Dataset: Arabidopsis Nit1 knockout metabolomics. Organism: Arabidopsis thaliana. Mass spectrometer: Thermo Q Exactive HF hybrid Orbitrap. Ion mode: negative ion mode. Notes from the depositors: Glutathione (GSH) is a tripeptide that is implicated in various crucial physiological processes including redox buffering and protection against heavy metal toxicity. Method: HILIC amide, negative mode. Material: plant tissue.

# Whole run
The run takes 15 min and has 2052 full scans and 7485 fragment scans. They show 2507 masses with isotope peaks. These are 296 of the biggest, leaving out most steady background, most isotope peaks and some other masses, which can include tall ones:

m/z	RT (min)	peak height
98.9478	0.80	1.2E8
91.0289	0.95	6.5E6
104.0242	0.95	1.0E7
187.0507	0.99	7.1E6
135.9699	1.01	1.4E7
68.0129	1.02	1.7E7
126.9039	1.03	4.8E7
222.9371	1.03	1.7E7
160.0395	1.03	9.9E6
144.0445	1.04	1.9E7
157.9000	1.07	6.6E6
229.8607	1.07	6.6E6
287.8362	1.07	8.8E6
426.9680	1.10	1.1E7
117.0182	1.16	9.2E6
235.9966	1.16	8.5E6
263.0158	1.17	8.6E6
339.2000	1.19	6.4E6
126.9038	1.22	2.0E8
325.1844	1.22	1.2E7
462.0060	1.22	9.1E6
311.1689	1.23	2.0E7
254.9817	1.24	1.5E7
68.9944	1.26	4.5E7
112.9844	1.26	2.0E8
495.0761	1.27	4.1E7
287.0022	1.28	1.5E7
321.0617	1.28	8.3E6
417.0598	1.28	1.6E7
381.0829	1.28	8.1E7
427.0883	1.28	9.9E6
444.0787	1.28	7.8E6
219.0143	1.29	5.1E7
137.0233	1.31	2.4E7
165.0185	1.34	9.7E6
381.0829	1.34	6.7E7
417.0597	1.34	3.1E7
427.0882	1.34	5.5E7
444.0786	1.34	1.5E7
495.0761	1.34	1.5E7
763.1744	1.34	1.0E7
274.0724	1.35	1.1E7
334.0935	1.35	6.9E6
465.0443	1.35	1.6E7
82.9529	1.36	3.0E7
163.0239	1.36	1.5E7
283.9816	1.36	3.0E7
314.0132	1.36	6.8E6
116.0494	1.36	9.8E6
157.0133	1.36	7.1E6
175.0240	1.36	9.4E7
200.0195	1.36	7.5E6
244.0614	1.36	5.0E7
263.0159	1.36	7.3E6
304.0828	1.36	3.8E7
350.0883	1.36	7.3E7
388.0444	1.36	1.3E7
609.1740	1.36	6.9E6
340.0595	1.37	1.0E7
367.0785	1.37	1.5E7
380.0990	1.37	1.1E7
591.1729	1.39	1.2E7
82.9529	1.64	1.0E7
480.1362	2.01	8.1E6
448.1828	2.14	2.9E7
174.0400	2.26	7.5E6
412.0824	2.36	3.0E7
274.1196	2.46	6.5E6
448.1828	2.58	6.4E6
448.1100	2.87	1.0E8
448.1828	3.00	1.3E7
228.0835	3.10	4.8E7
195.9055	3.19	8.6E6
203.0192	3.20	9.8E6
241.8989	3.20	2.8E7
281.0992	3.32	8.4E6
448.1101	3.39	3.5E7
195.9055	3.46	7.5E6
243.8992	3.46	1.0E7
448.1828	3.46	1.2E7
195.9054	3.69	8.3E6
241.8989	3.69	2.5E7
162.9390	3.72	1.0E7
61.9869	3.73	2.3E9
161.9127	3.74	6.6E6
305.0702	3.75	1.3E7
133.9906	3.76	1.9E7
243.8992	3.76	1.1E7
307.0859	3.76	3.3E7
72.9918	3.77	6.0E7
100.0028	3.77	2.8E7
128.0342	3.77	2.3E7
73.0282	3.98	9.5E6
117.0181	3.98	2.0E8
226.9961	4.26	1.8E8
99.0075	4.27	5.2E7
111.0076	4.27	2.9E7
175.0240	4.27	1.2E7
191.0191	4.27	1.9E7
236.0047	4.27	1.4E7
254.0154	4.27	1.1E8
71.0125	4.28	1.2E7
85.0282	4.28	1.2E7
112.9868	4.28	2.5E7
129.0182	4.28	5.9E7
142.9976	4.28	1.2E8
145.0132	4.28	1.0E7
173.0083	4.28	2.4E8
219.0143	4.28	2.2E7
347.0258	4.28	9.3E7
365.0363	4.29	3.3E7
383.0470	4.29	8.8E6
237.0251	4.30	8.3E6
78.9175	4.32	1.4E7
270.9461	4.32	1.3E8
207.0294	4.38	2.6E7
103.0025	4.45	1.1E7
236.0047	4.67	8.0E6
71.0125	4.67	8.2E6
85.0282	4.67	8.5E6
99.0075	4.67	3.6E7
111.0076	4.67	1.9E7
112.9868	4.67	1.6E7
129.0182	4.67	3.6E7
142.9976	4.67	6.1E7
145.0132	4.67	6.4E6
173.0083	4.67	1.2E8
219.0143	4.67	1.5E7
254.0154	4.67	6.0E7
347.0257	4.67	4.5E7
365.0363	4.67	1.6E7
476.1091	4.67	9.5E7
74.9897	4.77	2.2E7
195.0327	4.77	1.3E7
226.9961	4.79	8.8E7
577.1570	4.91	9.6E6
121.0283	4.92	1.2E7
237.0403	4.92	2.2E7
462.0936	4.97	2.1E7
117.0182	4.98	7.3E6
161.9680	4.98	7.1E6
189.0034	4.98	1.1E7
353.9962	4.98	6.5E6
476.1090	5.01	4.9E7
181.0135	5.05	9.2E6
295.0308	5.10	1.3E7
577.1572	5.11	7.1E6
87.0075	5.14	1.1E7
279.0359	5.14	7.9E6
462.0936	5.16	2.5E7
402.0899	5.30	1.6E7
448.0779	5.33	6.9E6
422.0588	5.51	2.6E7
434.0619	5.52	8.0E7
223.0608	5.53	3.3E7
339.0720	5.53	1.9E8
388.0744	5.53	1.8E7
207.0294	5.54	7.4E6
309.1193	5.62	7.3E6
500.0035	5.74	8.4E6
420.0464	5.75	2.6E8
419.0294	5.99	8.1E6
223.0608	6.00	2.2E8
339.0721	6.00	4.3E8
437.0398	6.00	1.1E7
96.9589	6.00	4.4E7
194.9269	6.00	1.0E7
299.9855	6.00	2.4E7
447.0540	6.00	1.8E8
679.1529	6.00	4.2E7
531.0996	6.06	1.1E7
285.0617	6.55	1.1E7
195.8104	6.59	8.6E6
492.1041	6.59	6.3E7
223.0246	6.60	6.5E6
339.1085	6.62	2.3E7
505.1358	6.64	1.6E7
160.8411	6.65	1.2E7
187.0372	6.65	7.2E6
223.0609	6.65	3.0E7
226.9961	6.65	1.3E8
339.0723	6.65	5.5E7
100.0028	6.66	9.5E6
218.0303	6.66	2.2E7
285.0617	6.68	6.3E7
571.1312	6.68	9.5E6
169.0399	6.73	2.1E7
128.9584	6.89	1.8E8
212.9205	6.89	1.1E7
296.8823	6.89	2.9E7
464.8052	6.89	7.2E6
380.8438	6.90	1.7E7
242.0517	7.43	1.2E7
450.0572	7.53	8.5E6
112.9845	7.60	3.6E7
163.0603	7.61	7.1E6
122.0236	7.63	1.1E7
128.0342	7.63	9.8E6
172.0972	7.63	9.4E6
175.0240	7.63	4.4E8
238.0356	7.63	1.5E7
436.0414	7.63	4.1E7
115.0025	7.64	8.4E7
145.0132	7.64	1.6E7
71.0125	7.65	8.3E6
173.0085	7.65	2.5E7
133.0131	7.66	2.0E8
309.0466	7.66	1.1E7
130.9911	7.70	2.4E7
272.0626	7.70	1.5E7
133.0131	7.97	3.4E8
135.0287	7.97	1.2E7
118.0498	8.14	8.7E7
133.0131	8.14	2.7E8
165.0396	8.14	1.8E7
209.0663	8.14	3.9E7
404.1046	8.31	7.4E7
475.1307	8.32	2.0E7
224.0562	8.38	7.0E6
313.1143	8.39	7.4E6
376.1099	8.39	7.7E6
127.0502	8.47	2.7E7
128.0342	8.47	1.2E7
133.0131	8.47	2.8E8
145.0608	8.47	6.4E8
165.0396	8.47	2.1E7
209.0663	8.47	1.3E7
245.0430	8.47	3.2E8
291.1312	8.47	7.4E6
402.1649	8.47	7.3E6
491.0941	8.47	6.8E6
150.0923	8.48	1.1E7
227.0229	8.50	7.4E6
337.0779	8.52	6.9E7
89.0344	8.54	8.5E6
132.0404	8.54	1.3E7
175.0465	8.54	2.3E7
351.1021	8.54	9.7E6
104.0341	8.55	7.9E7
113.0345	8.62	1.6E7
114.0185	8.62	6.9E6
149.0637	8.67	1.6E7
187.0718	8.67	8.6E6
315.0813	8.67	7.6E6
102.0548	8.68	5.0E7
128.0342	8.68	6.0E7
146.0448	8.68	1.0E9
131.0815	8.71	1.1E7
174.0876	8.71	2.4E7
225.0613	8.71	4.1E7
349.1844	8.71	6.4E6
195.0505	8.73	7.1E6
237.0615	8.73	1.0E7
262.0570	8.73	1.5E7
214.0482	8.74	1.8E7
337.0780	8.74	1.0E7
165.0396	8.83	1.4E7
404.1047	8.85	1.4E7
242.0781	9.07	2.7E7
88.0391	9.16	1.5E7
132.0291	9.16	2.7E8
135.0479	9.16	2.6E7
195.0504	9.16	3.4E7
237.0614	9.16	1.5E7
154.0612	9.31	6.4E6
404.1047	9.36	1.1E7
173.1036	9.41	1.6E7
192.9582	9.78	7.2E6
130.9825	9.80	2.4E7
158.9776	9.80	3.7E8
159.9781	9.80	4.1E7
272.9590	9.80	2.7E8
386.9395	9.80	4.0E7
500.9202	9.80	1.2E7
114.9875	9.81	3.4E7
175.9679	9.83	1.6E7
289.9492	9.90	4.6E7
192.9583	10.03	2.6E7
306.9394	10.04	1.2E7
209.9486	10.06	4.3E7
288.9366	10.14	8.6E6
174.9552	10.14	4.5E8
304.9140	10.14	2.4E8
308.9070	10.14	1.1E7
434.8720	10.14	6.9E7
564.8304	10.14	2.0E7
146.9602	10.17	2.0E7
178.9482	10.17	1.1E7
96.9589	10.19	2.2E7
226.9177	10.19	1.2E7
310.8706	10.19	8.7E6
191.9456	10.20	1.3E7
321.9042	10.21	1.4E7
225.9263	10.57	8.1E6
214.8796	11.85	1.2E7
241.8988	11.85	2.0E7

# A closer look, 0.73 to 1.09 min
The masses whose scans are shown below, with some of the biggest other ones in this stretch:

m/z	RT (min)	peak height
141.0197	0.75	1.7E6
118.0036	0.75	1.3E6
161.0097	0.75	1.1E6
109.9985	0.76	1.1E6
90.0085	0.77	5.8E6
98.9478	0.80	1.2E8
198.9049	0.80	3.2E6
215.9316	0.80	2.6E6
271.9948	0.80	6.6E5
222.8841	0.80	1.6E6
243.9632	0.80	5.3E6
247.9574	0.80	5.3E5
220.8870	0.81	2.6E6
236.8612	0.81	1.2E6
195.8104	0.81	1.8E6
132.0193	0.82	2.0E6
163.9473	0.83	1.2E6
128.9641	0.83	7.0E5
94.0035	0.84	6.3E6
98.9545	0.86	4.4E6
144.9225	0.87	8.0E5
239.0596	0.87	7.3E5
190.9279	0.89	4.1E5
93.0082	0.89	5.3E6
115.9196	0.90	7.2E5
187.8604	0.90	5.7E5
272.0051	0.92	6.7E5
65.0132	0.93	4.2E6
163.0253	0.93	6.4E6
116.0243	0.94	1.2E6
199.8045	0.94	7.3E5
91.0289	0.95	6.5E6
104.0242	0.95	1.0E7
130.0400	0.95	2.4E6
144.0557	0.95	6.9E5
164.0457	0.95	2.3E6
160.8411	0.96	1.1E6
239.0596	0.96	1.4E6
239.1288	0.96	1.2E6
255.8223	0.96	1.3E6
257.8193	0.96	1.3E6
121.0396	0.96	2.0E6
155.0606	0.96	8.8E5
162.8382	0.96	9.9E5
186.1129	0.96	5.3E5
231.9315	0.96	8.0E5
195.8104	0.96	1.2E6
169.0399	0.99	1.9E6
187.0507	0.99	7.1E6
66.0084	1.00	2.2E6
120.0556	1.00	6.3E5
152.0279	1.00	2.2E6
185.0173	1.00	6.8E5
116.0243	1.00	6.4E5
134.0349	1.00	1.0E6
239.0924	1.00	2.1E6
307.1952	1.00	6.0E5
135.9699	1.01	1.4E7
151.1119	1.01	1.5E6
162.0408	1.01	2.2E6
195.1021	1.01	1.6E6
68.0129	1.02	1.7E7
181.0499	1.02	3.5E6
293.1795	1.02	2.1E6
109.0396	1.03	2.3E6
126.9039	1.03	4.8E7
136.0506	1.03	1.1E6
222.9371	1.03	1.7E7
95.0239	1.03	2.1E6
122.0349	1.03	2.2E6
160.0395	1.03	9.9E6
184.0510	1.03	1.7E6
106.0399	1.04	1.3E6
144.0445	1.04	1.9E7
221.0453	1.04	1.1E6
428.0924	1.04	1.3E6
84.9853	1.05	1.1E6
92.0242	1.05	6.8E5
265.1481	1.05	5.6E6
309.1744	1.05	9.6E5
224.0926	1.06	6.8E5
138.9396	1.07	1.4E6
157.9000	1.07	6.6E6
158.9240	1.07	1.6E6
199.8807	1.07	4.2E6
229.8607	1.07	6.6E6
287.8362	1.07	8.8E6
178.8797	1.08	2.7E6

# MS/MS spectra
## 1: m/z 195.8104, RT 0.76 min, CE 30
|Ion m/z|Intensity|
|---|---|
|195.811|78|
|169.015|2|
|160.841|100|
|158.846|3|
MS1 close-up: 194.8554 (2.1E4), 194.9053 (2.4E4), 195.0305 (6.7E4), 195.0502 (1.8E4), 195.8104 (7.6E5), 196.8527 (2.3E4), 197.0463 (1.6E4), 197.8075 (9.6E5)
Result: Likely inorganic or metal-containing ion. A better scan would help confirm this. Confidence 0.76.

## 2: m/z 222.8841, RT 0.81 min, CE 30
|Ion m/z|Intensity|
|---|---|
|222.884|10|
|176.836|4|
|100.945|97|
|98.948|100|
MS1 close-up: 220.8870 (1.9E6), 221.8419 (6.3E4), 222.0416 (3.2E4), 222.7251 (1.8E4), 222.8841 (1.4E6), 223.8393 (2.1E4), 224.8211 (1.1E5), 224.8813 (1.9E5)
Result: Likely inorganic or metal-containing ion. A better scan would help confirm this. Confidence 0.78.

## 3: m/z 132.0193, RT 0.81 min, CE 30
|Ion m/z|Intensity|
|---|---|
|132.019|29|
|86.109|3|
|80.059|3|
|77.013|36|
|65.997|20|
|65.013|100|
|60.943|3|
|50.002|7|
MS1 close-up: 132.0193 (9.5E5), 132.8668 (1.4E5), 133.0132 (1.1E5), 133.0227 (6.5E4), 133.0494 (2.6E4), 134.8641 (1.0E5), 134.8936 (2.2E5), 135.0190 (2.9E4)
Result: Tentative composition C6H2N3O-. Confidence 0.83.
Peak assignments: 50.002: C3N- (C3H2N2O lost); 65.013: C3HN2- (C3HNO lost); 65.997: C3NO- (C3H2N2 lost); 77.013: C4HN2- (C2HNO lost); 132.019: C6H2N3O- precursor

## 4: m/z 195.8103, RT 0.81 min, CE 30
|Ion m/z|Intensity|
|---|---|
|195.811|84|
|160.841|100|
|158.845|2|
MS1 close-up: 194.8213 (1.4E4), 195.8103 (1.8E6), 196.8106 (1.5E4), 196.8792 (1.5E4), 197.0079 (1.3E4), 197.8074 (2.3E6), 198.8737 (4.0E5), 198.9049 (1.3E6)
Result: Likely inorganic or metal-containing ion. Confidence 0.80.

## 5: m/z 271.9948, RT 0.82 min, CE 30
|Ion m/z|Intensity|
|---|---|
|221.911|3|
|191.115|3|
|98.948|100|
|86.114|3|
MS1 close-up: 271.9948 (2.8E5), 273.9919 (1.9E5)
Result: Likely inorganic or metal-containing ion. Confidence 0.65.

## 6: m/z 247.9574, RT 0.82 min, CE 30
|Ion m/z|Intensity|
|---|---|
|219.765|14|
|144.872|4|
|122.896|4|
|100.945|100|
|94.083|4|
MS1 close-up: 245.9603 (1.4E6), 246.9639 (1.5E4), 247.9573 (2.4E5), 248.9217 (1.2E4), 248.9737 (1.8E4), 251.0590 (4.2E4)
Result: Likely inorganic or metal-containing ion. Confidence 0.65.

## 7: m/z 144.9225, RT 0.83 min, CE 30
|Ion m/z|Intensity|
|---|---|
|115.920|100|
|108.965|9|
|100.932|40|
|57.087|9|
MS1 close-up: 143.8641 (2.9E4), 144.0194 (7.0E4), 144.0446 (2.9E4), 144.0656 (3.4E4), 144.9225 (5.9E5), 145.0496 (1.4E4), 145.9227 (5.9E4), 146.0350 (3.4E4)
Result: Likely inorganic or metal-containing ion. A better scan would help confirm this. Confidence 0.69.

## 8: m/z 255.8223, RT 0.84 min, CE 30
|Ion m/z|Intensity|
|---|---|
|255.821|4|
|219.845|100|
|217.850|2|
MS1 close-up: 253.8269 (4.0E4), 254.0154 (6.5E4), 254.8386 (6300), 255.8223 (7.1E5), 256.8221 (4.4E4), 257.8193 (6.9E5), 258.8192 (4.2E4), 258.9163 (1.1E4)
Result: Likely inorganic or metal-containing ion. A better scan would help confirm this. Confidence 0.78.

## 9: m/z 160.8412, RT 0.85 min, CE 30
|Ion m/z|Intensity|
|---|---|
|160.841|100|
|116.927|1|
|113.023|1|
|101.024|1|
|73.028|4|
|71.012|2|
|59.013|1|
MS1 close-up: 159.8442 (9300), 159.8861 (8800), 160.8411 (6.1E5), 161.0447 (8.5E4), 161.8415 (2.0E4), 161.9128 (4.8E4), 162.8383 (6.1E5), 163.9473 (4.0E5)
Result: Likely inorganic or metal-containing ion. A better scan would help confirm this. Confidence 0.77.

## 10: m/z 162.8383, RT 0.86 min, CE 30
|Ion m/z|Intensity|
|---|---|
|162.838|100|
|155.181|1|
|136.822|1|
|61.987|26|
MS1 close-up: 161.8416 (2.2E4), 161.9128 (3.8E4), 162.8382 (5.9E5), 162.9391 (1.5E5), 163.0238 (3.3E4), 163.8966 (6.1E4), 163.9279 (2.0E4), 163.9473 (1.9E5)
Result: Likely inorganic or metal-containing ion. A better scan would help confirm this. Confidence 0.78.

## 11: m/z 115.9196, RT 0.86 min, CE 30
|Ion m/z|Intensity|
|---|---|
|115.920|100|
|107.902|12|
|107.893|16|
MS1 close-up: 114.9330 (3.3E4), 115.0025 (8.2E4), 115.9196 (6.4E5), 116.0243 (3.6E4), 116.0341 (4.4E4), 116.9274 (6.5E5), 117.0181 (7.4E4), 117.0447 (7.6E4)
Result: Likely inorganic or metal-containing ion. A better scan would help confirm this. Confidence 0.77.

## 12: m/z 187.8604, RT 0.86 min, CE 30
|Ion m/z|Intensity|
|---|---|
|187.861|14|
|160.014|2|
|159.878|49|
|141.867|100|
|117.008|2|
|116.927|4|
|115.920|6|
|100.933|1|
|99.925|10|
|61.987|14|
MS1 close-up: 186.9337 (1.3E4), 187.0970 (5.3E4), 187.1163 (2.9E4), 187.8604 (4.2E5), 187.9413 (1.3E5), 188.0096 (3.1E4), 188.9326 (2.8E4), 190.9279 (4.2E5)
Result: Likely inorganic or metal-containing ion. Confidence 0.80.

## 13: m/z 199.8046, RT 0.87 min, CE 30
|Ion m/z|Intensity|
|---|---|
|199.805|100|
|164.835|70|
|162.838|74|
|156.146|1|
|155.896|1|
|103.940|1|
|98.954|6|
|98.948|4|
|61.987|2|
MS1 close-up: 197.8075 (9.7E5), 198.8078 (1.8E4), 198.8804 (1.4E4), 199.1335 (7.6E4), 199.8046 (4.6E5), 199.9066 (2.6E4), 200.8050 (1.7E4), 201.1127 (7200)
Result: Likely inorganic or metal-containing ion. A better scan would help confirm this. Confidence 0.78.

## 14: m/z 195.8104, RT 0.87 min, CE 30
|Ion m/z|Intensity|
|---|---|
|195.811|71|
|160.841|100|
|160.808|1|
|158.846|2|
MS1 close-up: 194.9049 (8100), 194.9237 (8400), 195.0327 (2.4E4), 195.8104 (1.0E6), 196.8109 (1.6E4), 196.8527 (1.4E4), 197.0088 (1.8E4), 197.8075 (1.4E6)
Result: Likely inorganic or metal-containing ion. Confidence 0.80.

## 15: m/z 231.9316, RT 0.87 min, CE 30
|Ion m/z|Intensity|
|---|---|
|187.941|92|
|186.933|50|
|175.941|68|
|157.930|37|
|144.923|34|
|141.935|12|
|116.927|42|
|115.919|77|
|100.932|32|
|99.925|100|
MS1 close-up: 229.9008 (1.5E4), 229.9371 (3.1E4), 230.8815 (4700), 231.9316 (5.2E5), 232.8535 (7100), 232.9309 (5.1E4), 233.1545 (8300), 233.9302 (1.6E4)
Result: Likely inorganic or metal-containing ion. Confidence 0.80.

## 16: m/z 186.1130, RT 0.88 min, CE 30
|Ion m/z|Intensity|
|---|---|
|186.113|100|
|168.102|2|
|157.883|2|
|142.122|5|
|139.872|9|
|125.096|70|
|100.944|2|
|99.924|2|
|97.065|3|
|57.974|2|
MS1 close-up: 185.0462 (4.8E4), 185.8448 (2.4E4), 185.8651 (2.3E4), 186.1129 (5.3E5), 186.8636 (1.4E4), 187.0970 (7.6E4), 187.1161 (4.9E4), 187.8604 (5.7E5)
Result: Tentatively 9-amino-9-oxononanoic acid, NC(=O)CCCCCCCC(=O)O (C9H17NO3, [M-H]-). Confidence 0.59.
Ranked candidates for C9H17NO3 [M-H]-: 9-amino-9-oxononanoic acid, NC(=O)CCCCCCCC(=O)O: 0.59; 3-(2-amino-2-oxoethyl)-5-methylhexanoic acid, CC(C)CC(CC(N)=O)CC(=O)O: 0.04; not listed: 0.37
Peak assignments: 97.065: C6H9O- (C3H7NO2 lost); 125.096: C8H13O- (CH3NO2 lost); 142.122: C8H16NO- (CO2 lost); 186.113: C9H16NO3- precursor

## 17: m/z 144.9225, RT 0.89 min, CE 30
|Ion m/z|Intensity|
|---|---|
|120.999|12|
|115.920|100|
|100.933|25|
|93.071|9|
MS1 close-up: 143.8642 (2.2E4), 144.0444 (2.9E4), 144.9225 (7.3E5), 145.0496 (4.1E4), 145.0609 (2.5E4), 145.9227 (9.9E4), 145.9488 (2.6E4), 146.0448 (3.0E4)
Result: Likely inorganic or metal-containing ion. Confidence 0.65.

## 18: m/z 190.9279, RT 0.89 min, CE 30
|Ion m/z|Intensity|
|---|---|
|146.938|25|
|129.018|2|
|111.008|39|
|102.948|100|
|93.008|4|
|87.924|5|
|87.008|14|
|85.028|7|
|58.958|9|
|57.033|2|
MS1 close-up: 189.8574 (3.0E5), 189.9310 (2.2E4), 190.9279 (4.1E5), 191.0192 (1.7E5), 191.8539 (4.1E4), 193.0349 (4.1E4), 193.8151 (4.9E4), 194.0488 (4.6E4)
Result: Likely inorganic or metal-containing ion. Confidence 0.80.

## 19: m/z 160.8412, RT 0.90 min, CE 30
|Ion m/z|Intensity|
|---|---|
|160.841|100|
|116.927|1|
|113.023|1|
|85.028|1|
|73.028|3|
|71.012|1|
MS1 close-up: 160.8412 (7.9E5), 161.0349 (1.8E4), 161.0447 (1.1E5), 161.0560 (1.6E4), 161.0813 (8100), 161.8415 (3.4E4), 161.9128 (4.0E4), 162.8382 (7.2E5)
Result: Unassigned.

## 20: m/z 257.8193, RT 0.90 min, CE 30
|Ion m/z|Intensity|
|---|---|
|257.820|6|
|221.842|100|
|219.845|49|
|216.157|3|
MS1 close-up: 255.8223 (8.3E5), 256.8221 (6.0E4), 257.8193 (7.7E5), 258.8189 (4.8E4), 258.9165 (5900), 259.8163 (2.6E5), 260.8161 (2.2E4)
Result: Likely inorganic or metal-containing ion. A better scan would help confirm this. Confidence 0.78.

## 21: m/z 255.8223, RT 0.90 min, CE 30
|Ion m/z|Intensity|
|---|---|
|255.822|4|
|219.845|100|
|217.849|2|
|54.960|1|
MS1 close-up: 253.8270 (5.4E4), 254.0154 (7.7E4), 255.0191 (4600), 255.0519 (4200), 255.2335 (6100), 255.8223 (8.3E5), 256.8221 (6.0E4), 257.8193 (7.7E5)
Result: Likely inorganic or metal-containing ion. A better scan would help confirm this. Confidence 0.78.

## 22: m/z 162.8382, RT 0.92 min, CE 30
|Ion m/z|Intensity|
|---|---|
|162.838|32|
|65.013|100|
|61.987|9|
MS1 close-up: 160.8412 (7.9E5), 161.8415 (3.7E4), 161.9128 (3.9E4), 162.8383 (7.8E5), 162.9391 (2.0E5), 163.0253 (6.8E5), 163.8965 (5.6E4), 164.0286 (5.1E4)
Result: Likely inorganic or metal-containing ion. A better scan would help confirm this. Confidence 0.78. The spectrum may be mixed.

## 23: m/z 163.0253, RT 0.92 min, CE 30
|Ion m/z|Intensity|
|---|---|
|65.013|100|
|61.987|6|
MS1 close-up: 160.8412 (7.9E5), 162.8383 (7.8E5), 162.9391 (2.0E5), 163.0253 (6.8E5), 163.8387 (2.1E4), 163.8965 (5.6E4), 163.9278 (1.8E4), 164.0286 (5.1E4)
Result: Tentative composition C5H7O6-. Another ion of the same compound would help confirm this. Much of the strong signal is not assigned to this ion. The spectrum may be mixed.

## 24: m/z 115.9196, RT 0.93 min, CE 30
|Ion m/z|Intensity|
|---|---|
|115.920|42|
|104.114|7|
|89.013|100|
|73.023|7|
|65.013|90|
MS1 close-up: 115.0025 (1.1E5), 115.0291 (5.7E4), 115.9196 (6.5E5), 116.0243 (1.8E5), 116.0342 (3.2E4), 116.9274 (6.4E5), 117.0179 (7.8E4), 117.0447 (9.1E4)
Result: Likely inorganic or metal-containing ion. A better scan would help confirm this. Confidence 0.73.

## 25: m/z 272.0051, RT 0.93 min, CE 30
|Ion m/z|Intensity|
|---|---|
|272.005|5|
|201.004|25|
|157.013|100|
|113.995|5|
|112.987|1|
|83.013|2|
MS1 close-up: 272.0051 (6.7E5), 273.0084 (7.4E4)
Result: Ranked ion formulas (unconfirmed): C10H10NO4S2-, score 0.77. Top candidate: [M-H]- of C10H11NO4S2. Under C10H10NO4S2-: assigned product ions: 201.004 C8H9O2S2-, 157.013 C7H9S2-.

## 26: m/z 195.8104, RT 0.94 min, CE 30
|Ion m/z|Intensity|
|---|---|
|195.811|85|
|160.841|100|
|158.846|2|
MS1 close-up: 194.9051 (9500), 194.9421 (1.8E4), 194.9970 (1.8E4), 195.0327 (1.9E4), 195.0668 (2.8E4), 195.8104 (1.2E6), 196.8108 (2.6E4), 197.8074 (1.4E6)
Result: Likely inorganic or metal-containing ion. Confidence 0.80.

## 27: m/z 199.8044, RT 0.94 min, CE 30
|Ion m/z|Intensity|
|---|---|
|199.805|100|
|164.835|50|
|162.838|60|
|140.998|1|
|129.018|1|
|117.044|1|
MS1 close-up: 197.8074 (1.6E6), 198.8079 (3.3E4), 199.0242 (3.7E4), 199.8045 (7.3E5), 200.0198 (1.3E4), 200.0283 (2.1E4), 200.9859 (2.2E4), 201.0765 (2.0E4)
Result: Likely inorganic or metal-containing ion. A better scan would help confirm this. Confidence 0.78.

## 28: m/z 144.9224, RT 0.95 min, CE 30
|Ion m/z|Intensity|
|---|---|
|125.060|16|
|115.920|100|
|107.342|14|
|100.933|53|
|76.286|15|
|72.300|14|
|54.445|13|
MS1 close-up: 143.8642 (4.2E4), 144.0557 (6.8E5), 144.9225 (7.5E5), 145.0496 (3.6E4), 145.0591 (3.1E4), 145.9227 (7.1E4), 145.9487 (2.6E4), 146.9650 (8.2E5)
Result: Likely inorganic or metal-containing ion. Confidence 0.80.

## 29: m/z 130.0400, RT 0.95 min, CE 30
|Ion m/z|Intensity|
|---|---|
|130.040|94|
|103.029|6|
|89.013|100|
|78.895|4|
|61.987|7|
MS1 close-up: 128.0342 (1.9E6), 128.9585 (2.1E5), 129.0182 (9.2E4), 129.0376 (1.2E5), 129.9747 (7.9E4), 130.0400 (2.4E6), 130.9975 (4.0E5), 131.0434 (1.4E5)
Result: C7H4N3-; most likely C7H5N3 as [M-H]-. No structure assigned. Confidence 0.86.

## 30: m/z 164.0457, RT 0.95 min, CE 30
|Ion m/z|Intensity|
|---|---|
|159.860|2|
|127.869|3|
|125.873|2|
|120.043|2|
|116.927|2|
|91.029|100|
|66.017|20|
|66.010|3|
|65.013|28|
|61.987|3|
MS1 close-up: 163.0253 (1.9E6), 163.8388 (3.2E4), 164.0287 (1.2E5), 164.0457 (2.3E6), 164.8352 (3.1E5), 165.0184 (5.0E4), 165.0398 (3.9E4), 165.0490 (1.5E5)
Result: Tentative composition C7H6N3O2-. Another ion of the same compound would help confirm this. Confidence 0.78.
Peak assignments: 65.013: C3HN2- (C4H5NO2 lost); 91.029: C5H3N2- (C2H3NO2 lost)

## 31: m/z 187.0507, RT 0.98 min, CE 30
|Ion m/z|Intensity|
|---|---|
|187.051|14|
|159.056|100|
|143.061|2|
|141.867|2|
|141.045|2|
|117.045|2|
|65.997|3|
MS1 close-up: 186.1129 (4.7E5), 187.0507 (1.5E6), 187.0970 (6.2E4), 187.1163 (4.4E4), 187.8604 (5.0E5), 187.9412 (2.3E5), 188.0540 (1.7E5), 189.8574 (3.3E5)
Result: Tentative composition C10H7N2O2-. Confidence 0.73.
Peak assignments: 159.056: C9H7N2O- (CO lost); 187.051: C10H7N2O2- precursor

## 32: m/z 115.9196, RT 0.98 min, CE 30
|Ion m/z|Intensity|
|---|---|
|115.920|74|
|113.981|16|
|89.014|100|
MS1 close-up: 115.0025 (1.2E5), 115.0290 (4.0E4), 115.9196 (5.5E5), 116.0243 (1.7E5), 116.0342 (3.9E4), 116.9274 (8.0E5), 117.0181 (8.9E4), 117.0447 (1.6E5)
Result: Likely inorganic or metal-containing ion. A better scan would help confirm this. Confidence 0.61.

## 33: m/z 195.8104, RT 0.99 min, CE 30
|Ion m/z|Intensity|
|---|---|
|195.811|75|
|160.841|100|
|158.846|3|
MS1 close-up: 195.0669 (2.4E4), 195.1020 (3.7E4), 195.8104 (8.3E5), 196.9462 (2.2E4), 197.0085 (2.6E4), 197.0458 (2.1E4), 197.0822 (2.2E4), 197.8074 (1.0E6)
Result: Likely inorganic or metal-containing ion. Confidence 0.80.

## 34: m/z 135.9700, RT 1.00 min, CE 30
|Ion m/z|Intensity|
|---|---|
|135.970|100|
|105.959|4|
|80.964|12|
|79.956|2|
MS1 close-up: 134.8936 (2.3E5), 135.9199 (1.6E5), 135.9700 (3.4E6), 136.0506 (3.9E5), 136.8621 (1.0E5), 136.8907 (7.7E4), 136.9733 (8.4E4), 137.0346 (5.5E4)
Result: C2H2NO4S-; most likely C2H3NO4S as [M-H]-. No structure assigned. Confidence 0.98.
Ranked candidates for C2H3NO4S [M-H]-: isocyanatomethanesulfonic acid, O=C=NCS(=O)(=O)O: 0.19; O=C1COS(=O)(=O)N1 (in silico): 0.05; not listed: 0.76
Peak assignments: 80.964: HO3S- (C2HNO lost); 105.959: CNO3S- (CH2O lost); 135.970: C2H2NO4S- precursor

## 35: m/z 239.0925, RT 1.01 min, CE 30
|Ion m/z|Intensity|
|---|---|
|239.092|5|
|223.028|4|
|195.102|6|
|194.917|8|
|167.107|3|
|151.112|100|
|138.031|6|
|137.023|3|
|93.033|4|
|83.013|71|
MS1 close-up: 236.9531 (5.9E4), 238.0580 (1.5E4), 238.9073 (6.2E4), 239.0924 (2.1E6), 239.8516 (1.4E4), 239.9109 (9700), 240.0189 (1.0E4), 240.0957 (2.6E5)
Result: C12H15O5-; most likely C12H16O5 as [M-H]-. No structure assigned. Confidence 0.99.
Peak assignments: 83.013: C4H3O2- (C8H12O3 lost); 151.112: C10H15O- (C2O4 lost); 195.102: C11H15O3- (CO2 lost); 239.092: C12H15O5- precursor

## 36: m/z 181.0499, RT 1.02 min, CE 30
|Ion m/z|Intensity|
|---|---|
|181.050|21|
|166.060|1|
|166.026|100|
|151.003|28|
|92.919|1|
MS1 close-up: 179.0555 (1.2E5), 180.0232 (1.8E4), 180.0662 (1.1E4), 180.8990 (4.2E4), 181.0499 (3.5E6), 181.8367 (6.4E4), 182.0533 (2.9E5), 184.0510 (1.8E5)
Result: [M-H]- of C9H10O4: Syringaldehyde, COc1cc(C=O)cc(OC)c1O. Confidence 0.91.
Ranked candidates for C9H10O4 [M-H]-: Syringaldehyde, COc1cc(C=O)cc(OC)c1O: 0.91; 3,4-Dimethoxy-5-hydroxybenzaldehyde, COc1cc(C=O)cc(O)c1OC: 0.03; not listed: 0.06
Peak assignments: 166.026: C8H6O4-•; 181.050: C9H9O4- precursor

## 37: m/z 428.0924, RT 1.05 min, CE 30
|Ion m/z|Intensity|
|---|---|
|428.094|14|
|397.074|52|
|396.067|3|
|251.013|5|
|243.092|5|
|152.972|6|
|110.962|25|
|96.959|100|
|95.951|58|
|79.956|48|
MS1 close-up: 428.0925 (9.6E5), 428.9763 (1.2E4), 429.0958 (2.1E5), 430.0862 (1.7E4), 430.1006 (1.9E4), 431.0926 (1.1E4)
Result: Likely inorganic or metal-containing ion. Confidence 0.65.

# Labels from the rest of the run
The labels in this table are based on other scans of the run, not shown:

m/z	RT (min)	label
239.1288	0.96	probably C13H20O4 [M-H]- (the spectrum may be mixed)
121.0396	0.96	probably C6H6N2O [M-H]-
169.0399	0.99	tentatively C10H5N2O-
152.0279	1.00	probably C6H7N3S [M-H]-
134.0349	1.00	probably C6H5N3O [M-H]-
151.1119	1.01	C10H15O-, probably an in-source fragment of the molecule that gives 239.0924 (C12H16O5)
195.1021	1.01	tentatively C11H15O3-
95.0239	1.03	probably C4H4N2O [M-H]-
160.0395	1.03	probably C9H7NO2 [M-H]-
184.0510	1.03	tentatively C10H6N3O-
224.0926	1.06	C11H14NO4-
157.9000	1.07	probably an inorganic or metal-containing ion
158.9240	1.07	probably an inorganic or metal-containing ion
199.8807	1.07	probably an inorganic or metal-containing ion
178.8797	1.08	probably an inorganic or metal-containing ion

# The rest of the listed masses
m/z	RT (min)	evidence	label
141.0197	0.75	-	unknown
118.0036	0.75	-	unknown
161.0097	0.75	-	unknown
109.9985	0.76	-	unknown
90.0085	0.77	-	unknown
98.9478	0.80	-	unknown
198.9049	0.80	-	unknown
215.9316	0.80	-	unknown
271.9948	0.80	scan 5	probably an inorganic or metal-containing ion
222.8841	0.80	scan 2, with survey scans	probably an isotope peak of 220.8870
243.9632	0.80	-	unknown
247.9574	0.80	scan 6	probably an inorganic or metal-containing ion
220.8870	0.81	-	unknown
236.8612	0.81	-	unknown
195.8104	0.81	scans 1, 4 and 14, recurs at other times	probably an inorganic or metal-containing ion (perhaps background, or a peak's tail)
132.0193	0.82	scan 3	tentatively C6H2N3O-
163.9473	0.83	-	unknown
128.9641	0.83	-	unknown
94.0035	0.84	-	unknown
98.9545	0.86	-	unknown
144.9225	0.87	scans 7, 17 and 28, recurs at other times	probably an inorganic or metal-containing ion (perhaps background, or a peak's tail)
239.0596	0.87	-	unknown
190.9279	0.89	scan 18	probably an inorganic or metal-containing ion
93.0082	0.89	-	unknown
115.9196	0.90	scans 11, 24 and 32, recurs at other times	probably an inorganic or metal-containing ion (perhaps background, or a peak's tail)
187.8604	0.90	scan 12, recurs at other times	probably an inorganic or metal-containing ion (perhaps background, or a peak's tail)
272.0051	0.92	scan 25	unknown
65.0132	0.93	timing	probably an in-source fragment of the molecule that gives 164.0457 (tentatively C7H6N3O2-)
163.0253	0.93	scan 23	tentatively C5H7O6- (the spectrum may be mixed)
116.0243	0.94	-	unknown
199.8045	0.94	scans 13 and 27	probably an inorganic or metal-containing ion
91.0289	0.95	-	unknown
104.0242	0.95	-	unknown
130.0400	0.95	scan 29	probably C7H5N3 [M-H]-
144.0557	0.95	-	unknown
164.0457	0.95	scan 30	tentatively C7H6N3O2-
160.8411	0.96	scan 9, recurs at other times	probably an inorganic or metal-containing ion (perhaps background, or a peak's tail)
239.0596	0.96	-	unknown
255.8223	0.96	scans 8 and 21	probably an inorganic or metal-containing ion
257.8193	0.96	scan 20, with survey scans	probably an isotope peak of 255.8223
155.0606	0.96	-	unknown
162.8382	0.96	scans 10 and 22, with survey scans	probably an isotope peak of 160.8411
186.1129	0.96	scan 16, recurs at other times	tentatively 9-amino-9-oxononanoic acid, C9H17NO3 [M-H]- (perhaps background, or a peak's tail)
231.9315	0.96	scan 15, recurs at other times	probably an inorganic or metal-containing ion (perhaps background, or a peak's tail)
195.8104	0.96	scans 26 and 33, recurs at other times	probably an inorganic or metal-containing ion (perhaps background, or a peak's tail)
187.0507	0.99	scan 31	tentatively C10H7N2O2-
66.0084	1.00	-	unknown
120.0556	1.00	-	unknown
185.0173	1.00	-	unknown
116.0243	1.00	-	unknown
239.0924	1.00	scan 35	probably C12H16O5 [M-H]-
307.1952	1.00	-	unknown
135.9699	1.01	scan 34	probably C2H3NO4S [M-H]-
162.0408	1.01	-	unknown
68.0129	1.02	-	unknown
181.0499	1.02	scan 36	Syringaldehyde, C9H10O4 [M-H]-
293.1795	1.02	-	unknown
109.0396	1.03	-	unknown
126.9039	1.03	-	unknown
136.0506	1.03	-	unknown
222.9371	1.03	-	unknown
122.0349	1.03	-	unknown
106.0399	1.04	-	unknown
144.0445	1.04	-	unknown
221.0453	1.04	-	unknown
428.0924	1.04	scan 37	probably an inorganic or metal-containing ion
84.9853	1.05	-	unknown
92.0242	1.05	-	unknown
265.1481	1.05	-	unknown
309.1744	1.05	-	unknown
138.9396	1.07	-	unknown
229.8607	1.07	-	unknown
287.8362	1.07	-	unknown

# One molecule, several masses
- At 1.00 min, 2 masses probably come from one molecule, C12H16O5: 239.0924 [M-H]- and 151.1119 fragment.